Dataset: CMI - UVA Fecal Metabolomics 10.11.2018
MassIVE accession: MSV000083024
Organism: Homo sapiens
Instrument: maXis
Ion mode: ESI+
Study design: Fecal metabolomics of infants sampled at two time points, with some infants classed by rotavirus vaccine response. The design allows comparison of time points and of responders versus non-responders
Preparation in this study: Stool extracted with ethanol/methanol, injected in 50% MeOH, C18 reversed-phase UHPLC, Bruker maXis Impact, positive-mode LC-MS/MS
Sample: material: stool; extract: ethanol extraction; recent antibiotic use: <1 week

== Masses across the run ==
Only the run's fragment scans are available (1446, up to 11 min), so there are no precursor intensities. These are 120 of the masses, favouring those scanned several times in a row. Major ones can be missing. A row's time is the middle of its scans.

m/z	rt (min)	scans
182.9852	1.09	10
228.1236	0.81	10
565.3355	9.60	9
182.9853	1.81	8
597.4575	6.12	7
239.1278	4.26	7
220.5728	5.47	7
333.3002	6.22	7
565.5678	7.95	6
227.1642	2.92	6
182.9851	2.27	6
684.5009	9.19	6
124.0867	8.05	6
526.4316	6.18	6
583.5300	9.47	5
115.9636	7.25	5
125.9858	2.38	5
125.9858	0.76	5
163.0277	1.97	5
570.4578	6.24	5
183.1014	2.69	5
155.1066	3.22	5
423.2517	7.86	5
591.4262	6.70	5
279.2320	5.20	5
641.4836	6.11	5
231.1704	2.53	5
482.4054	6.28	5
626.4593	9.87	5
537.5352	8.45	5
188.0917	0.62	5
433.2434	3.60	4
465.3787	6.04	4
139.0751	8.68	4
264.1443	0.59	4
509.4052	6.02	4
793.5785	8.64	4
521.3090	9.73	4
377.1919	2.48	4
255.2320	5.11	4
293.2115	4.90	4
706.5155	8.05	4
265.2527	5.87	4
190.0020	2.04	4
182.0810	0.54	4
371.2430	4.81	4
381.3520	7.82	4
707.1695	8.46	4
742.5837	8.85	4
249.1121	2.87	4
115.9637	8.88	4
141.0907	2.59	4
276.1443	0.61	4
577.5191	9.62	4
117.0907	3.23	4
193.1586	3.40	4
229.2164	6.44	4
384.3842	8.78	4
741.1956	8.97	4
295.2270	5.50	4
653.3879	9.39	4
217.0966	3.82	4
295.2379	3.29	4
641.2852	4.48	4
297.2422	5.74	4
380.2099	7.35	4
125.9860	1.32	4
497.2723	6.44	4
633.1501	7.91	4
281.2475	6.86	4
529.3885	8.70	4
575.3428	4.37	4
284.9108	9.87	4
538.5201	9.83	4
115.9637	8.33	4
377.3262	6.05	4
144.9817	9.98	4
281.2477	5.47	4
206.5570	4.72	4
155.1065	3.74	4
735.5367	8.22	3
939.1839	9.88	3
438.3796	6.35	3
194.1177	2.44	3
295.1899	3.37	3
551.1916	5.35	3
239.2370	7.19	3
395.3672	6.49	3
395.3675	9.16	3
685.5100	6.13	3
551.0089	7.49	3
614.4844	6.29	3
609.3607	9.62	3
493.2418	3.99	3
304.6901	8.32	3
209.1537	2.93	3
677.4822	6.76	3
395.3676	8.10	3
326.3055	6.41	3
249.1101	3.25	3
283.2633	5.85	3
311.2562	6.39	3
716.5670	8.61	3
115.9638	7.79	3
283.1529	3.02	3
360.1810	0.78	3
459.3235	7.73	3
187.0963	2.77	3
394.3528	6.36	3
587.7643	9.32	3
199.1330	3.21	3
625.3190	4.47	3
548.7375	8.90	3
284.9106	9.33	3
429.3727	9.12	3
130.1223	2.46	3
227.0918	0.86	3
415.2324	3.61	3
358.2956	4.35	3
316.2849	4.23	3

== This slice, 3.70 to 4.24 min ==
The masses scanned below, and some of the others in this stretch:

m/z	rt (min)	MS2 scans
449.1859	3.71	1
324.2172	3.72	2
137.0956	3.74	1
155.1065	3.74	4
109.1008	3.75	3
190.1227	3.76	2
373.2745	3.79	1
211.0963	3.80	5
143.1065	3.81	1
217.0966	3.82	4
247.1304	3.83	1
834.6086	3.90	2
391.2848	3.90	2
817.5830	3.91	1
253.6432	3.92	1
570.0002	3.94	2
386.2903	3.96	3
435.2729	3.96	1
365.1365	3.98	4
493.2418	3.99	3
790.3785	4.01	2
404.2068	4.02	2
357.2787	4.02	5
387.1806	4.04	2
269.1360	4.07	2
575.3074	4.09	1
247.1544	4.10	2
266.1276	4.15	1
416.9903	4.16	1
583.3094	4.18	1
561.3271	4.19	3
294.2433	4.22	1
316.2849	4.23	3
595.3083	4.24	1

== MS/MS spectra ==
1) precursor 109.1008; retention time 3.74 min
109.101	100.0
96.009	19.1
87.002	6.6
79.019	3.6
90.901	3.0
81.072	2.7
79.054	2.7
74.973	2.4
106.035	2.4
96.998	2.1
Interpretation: The ion is C8H13+. This scan alone may not settle the call.

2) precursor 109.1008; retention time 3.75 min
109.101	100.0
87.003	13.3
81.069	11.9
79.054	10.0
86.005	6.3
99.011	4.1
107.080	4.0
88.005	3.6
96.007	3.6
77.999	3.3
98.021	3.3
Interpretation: The ion is C8H13+. This scan alone may not settle the call.

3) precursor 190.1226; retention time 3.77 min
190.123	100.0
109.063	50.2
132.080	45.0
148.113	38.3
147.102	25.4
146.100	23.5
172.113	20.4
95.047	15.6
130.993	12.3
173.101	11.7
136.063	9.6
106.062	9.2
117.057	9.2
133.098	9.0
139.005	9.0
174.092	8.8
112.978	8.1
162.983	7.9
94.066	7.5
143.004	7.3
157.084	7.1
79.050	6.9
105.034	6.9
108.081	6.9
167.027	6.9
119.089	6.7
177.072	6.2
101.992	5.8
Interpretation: Tentative composition C12H16NO+.

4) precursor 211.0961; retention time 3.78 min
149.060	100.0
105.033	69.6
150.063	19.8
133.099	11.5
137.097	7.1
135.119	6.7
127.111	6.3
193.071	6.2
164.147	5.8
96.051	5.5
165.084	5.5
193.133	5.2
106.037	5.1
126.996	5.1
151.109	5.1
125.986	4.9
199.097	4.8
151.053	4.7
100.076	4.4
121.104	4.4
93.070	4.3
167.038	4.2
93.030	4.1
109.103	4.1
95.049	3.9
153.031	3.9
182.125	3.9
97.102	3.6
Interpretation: Ion C11H15O4+, likely [M+H]+ of C11H14O4; structure open. This scan alone may not settle the call. Confidence 0.87.
Structure candidates for C11H14O4 [M+H]+, most likely first: 2-(2-Hydroxyethoxy)ethyl benzoate, O=C(OCCOCCO)c1ccccc1 (0.34); 2-(methoxymethoxy)ethyl benzoate, COCOCCOC(=O)c1ccccc1 (0.21); not listed (0.45)
Assigned peaks: 93.070 C7H9+; 105.033 C7H5O+; 127.111 C8H15O+ loss of C3O3; 137.097 C9H13O+ loss of C2H2O3; 149.060 C9H9O2+ loss of C2H6O2

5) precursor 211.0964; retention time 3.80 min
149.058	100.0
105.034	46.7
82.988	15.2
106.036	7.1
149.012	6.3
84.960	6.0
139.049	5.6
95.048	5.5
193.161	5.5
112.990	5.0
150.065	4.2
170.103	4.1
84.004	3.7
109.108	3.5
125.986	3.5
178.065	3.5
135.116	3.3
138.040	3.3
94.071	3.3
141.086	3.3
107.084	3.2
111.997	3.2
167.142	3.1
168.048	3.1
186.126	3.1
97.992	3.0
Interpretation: Ion C11H15O4+, likely [M+H]+ of C11H14O4; structure open.

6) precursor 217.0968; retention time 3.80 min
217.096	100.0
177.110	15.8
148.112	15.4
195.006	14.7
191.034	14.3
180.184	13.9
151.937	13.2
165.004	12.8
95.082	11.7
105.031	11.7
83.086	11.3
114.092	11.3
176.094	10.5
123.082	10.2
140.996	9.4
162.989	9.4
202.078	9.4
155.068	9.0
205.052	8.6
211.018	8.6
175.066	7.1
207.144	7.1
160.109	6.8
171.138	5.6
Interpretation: Tentative composition C12H13N2O2+. This scan alone may not settle the call.

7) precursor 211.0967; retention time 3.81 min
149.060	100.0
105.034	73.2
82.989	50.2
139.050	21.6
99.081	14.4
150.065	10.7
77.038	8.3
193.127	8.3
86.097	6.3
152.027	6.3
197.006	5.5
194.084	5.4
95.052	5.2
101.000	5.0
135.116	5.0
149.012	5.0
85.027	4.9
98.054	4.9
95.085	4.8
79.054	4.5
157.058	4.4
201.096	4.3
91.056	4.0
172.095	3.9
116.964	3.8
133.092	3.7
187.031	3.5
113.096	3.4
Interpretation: Ion C11H15O4+, likely [M+H]+ of C11H14O4; structure open. Confidence 0.81.
Structure candidates for C11H14O4 [M+H]+, most likely first: 2-(2-Hydroxyethoxy)ethyl benzoate, O=C(OCCOCCO)c1ccccc1 (0.43); 2-(methoxymethoxy)ethyl benzoate, COCOCCOC(=O)c1ccccc1 (0.05); not listed (0.52)
Assigned peaks: 77.038 C6H5+; 79.054 C6H7+; 85.027 C4H5O2+; 95.085 C7H11+; 99.081 C6H11O+; 105.034 C7H5O+; 149.060 C9H9O2+ loss of C2H6O2

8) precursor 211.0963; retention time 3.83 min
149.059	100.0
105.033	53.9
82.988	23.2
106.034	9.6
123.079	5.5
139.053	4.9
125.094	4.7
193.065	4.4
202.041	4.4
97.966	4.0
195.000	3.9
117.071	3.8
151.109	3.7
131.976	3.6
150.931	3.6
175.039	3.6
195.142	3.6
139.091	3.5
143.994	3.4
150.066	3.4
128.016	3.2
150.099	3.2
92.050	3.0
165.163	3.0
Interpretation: Tentatively 2-(2-Hydroxyethoxy)ethyl benzoate, O=C(OCCOCCO)c1ccccc1 (C11H14O4, [M+H]+). Confidence 0.51. Class: Benzene and substituted derivatives. This scan alone may not settle the call.
Structure candidates for C11H14O4 [M+H]+, most likely first: 2-(2-Hydroxyethoxy)ethyl benzoate, O=C(OCCOCCO)c1ccccc1 (0.51); not listed (0.49)
Assigned peaks: 105.033 C7H5O+; 149.059 C9H9O2+ loss of C2H6O2

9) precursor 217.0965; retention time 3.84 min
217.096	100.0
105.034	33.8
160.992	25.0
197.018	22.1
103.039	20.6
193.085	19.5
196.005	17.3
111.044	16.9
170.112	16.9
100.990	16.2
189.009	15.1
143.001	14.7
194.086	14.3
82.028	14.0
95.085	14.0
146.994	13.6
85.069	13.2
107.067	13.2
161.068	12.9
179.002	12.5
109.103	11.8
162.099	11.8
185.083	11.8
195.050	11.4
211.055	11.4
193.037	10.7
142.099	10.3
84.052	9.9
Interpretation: Tentative composition C12H13N2O2+. This scan alone may not settle the call. Some main peaks are unassigned, so the spectrum may be mixed.

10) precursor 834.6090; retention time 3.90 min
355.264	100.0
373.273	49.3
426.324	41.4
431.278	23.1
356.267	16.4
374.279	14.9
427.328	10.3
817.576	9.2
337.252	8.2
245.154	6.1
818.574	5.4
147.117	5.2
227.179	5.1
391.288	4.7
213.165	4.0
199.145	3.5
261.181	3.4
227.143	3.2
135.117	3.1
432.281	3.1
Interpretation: The ion is C48H84NO10+.

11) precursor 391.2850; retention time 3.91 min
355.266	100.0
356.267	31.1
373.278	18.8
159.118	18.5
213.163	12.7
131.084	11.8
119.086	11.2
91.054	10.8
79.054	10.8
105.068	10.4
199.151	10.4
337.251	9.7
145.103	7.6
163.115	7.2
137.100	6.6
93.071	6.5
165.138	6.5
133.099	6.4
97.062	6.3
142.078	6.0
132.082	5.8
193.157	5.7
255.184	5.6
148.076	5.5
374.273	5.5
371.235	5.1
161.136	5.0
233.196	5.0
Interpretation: Ion C24H39O4+, likely [M+H]+ of C24H38O4; structure open.

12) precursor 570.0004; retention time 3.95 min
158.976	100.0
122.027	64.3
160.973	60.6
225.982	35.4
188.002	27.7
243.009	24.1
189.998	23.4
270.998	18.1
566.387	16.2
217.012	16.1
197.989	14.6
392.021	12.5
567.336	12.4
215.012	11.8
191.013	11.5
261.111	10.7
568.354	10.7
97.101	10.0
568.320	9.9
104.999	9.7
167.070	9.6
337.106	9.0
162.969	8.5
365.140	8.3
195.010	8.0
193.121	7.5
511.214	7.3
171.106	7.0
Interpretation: Small ions: 167.070 C9H11O3+, 97.101 C7H13+.

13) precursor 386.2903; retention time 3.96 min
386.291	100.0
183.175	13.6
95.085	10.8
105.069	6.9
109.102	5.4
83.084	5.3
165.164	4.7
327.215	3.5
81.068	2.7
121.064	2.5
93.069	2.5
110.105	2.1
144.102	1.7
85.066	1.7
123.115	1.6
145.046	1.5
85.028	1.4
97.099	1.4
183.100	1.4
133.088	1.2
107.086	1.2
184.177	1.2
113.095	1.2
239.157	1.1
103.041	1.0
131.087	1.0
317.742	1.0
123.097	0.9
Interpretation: Tentative composition C21H40NO5+. This scan alone may not settle the call. Confidence 0.84.
Structure candidates for C21H36O5 [M+NH4]+, most likely first: Carboprost, CCCCCC(C)(O)C=CC1C(O)CC(O)C1CC=CCCCC(=O)O (0.19); not listed (0.81)
Assigned peaks: 85.028 C4H5O2+; 93.069 C7H9+; 95.085 C7H11+; 105.069 C8H9+; 107.086 C8H11+; 109.102 C8H13+; 121.064 C8H9O+; 144.102 C7H14NO2+; 165.164 C12H21+; 386.291 C21H40NO5+ (precursor)

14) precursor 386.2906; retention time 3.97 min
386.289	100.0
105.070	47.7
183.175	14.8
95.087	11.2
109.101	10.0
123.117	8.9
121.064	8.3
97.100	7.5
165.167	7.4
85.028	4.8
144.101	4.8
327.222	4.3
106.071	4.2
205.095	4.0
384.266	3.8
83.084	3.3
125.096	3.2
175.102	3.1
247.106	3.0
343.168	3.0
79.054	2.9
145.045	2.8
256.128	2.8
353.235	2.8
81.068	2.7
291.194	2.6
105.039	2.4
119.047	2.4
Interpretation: The ion is C21H40NO5+. Confidence 0.95.
Assigned peaks: 79.054 C6H7+; 85.028 C4H5O2+; 105.070 C8H9+; 109.101 C8H13+; 121.064 C8H9O+; 123.117 C9H15+; 125.096 C8H13O+; 144.101 C7H14NO2+; 183.175 C12H23O+; 291.194 C18H27O3+; 386.289 C21H40NO5+ (precursor)

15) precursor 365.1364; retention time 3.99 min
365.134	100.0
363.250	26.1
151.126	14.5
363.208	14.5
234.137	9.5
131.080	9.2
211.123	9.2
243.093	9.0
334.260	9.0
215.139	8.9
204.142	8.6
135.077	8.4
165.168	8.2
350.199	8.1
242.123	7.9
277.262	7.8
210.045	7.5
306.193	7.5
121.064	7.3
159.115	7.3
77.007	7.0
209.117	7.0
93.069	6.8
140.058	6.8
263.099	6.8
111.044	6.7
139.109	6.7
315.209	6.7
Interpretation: Tentative composition C20H22NaO5+. This scan alone may not settle the call.

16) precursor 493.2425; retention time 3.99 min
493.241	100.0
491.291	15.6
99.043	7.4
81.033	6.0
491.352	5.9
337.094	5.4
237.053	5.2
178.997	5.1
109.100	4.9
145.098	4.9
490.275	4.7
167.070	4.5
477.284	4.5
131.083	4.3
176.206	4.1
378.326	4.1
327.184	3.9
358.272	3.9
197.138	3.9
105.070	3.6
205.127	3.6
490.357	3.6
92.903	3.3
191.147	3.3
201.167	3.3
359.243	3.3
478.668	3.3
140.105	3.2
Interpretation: Tentative composition C24H38NaO9+. Another ion of the same compound would help confirm this.

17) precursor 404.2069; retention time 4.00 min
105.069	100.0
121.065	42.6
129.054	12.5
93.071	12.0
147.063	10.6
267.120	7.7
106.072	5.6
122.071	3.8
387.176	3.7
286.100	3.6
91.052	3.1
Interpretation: Ion C23H26N5O2+, likely [M+H]+ of C23H25N5O2; structure open. This scan alone may not settle the call. Confidence 0.79.
Assigned peaks: 105.069 C8H9+; 121.065 C8H9O+

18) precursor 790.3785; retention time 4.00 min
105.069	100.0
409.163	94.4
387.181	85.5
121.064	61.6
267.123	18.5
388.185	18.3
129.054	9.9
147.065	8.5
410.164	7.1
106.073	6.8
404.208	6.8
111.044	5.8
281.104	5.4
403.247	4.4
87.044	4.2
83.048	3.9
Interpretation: Tentative composition C44H56NO12+. Another ion of the same compound would help confirm this. Confidence 0.66.
Assigned peaks: 87.044 C4H7O2+; 105.069 C8H9+; 111.044 C6H7O2+; 121.064 C8H9O+; 129.054 C6H9O3+; 147.065 C6H11O4+; 387.181 C22H27O6+; 403.247 C24H35O5+; 409.163 C24H25O6+

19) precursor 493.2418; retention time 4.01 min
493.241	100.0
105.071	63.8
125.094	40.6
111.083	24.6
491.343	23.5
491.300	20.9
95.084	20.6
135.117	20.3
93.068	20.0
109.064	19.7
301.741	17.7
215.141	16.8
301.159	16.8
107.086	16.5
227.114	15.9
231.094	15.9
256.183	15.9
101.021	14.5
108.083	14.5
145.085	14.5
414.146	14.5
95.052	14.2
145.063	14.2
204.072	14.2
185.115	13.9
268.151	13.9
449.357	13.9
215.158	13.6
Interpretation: Tentative composition C24H38NaO9+. Another ion of the same compound would help confirm this.

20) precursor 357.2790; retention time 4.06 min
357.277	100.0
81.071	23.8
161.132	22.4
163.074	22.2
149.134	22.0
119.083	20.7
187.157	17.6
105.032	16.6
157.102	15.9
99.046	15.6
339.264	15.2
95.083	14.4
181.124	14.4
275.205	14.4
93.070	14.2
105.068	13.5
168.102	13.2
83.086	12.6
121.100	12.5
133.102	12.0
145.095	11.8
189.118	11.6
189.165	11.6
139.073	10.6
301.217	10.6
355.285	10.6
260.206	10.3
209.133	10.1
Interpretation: The ion is C24H37O2+.

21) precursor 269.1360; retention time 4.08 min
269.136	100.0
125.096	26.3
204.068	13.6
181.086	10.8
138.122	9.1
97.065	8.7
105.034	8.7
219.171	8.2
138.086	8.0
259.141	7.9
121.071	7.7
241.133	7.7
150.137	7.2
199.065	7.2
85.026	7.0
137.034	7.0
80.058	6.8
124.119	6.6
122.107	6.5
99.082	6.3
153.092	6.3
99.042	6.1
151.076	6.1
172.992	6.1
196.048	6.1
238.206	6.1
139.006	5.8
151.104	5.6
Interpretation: Tentative composition C12H22NaO5+. Another ion of the same compound would help confirm this.

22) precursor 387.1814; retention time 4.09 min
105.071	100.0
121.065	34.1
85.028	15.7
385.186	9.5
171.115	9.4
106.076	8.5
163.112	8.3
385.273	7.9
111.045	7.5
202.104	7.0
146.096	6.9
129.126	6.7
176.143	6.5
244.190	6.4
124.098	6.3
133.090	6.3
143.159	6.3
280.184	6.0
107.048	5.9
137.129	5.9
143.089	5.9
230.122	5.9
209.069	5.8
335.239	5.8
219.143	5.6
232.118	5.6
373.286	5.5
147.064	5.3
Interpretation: Appears at about the same time as scan 17, and together they fit one molecule, C23H25N5O2, as [M+H]+ there and [M+H-NH3]+ here. From this scan alone: Ion C22H27O6+, likely [M+H]+ of C22H26O6; structure open. This scan alone may not settle the call. Confidence 0.75.
Structure candidates for C22H26O6 [M+H]+, most likely first: Cc1ccc(C2OC3COC(c4ccc(C)cc4)OC3C(C(O)CO)O2)cc1 (0.31); Cc1cccc(C2OC3COC(c4cccc(C)c4)OC3C(C(O)CO)O2)c1 (0.12); Cc1ccccc1C1OC2COC(c3ccccc3C)OC2C(C(O)CO)O1 (0.07); Cc1ccc(C2OC3COC(c4ccccc4C)OC3C(C(O)CO)O2)cc1 (0.04); not listed (0.46)
Assigned peaks: 85.028 C4H5O2+; 105.071 C8H9+; 111.045 C6H7O2+; 121.065 C8H9O+; 129.126 C8H17O+

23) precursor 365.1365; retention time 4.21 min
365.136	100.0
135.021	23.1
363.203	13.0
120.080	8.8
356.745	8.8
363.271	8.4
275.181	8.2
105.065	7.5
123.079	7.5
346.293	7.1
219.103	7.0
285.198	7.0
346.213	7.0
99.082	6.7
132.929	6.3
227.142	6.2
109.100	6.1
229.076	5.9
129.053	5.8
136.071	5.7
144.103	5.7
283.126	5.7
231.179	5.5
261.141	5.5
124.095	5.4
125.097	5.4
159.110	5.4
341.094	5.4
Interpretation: Small ions: 120.080 C8H10N+, 105.065 C3H9N2O2+. Often a marker: 120.080 (phenylalanine immonium); isomers are possible.

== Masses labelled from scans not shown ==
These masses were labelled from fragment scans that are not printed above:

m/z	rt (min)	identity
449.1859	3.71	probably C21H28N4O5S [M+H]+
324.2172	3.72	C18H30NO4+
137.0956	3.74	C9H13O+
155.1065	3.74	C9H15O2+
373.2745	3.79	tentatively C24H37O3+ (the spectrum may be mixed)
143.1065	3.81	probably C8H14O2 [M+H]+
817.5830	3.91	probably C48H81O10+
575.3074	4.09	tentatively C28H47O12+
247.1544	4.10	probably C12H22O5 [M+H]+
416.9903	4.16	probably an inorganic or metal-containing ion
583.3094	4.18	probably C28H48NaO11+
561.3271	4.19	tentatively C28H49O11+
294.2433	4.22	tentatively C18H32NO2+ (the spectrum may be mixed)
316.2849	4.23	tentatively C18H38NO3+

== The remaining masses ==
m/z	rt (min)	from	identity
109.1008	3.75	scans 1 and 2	probably C8H13+
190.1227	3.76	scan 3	tentatively C12H16NO+
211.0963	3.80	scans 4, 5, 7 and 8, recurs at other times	tentatively 2-(2-Hydroxyethoxy)ethyl benzoate, C11H14O4 [M+H]+, usually a lab contaminant (perhaps background, or a peak's tail)
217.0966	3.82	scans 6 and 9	tentatively C12H13N2O2+
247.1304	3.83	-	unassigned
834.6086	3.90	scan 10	probably C48H84NO10+
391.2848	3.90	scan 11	probably C24H38O4 [M+H]+
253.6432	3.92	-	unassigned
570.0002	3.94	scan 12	unassigned
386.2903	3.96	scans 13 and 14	tentatively C21H40NO5+
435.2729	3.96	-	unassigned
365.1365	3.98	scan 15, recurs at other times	tentatively C20H22NaO5+ (perhaps background, or a peak's tail)
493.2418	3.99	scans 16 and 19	tentatively C24H38NaO9+
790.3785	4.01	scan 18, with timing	probably [2M+NH4]+ of the molecule that gives 387.1806 (C22H26O6)
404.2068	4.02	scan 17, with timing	probably C23H25N5O2 [M+H]+, though it may just be [M+NH4]+ of the molecule that gives 387.1806 (C22H26O6)
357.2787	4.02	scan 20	probably C24H37O2+
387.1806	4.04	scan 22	probably C22H26O6 [M+H]+
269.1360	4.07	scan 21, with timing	probably [M+Na]+ of the molecule that gives 247.1544 (C12H22O5)
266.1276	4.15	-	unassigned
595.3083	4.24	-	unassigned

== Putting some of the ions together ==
- At 4.04 min, 2 masses probably come from one molecule, C22H26O6: 387.1806 [M+H]+ and 790.3785 [2M+NH4]+.
- At 4.10 min, 2 masses probably come from one molecule, C12H22O5: 247.1544 [M+H]+ and 269.1360 [M+Na]+.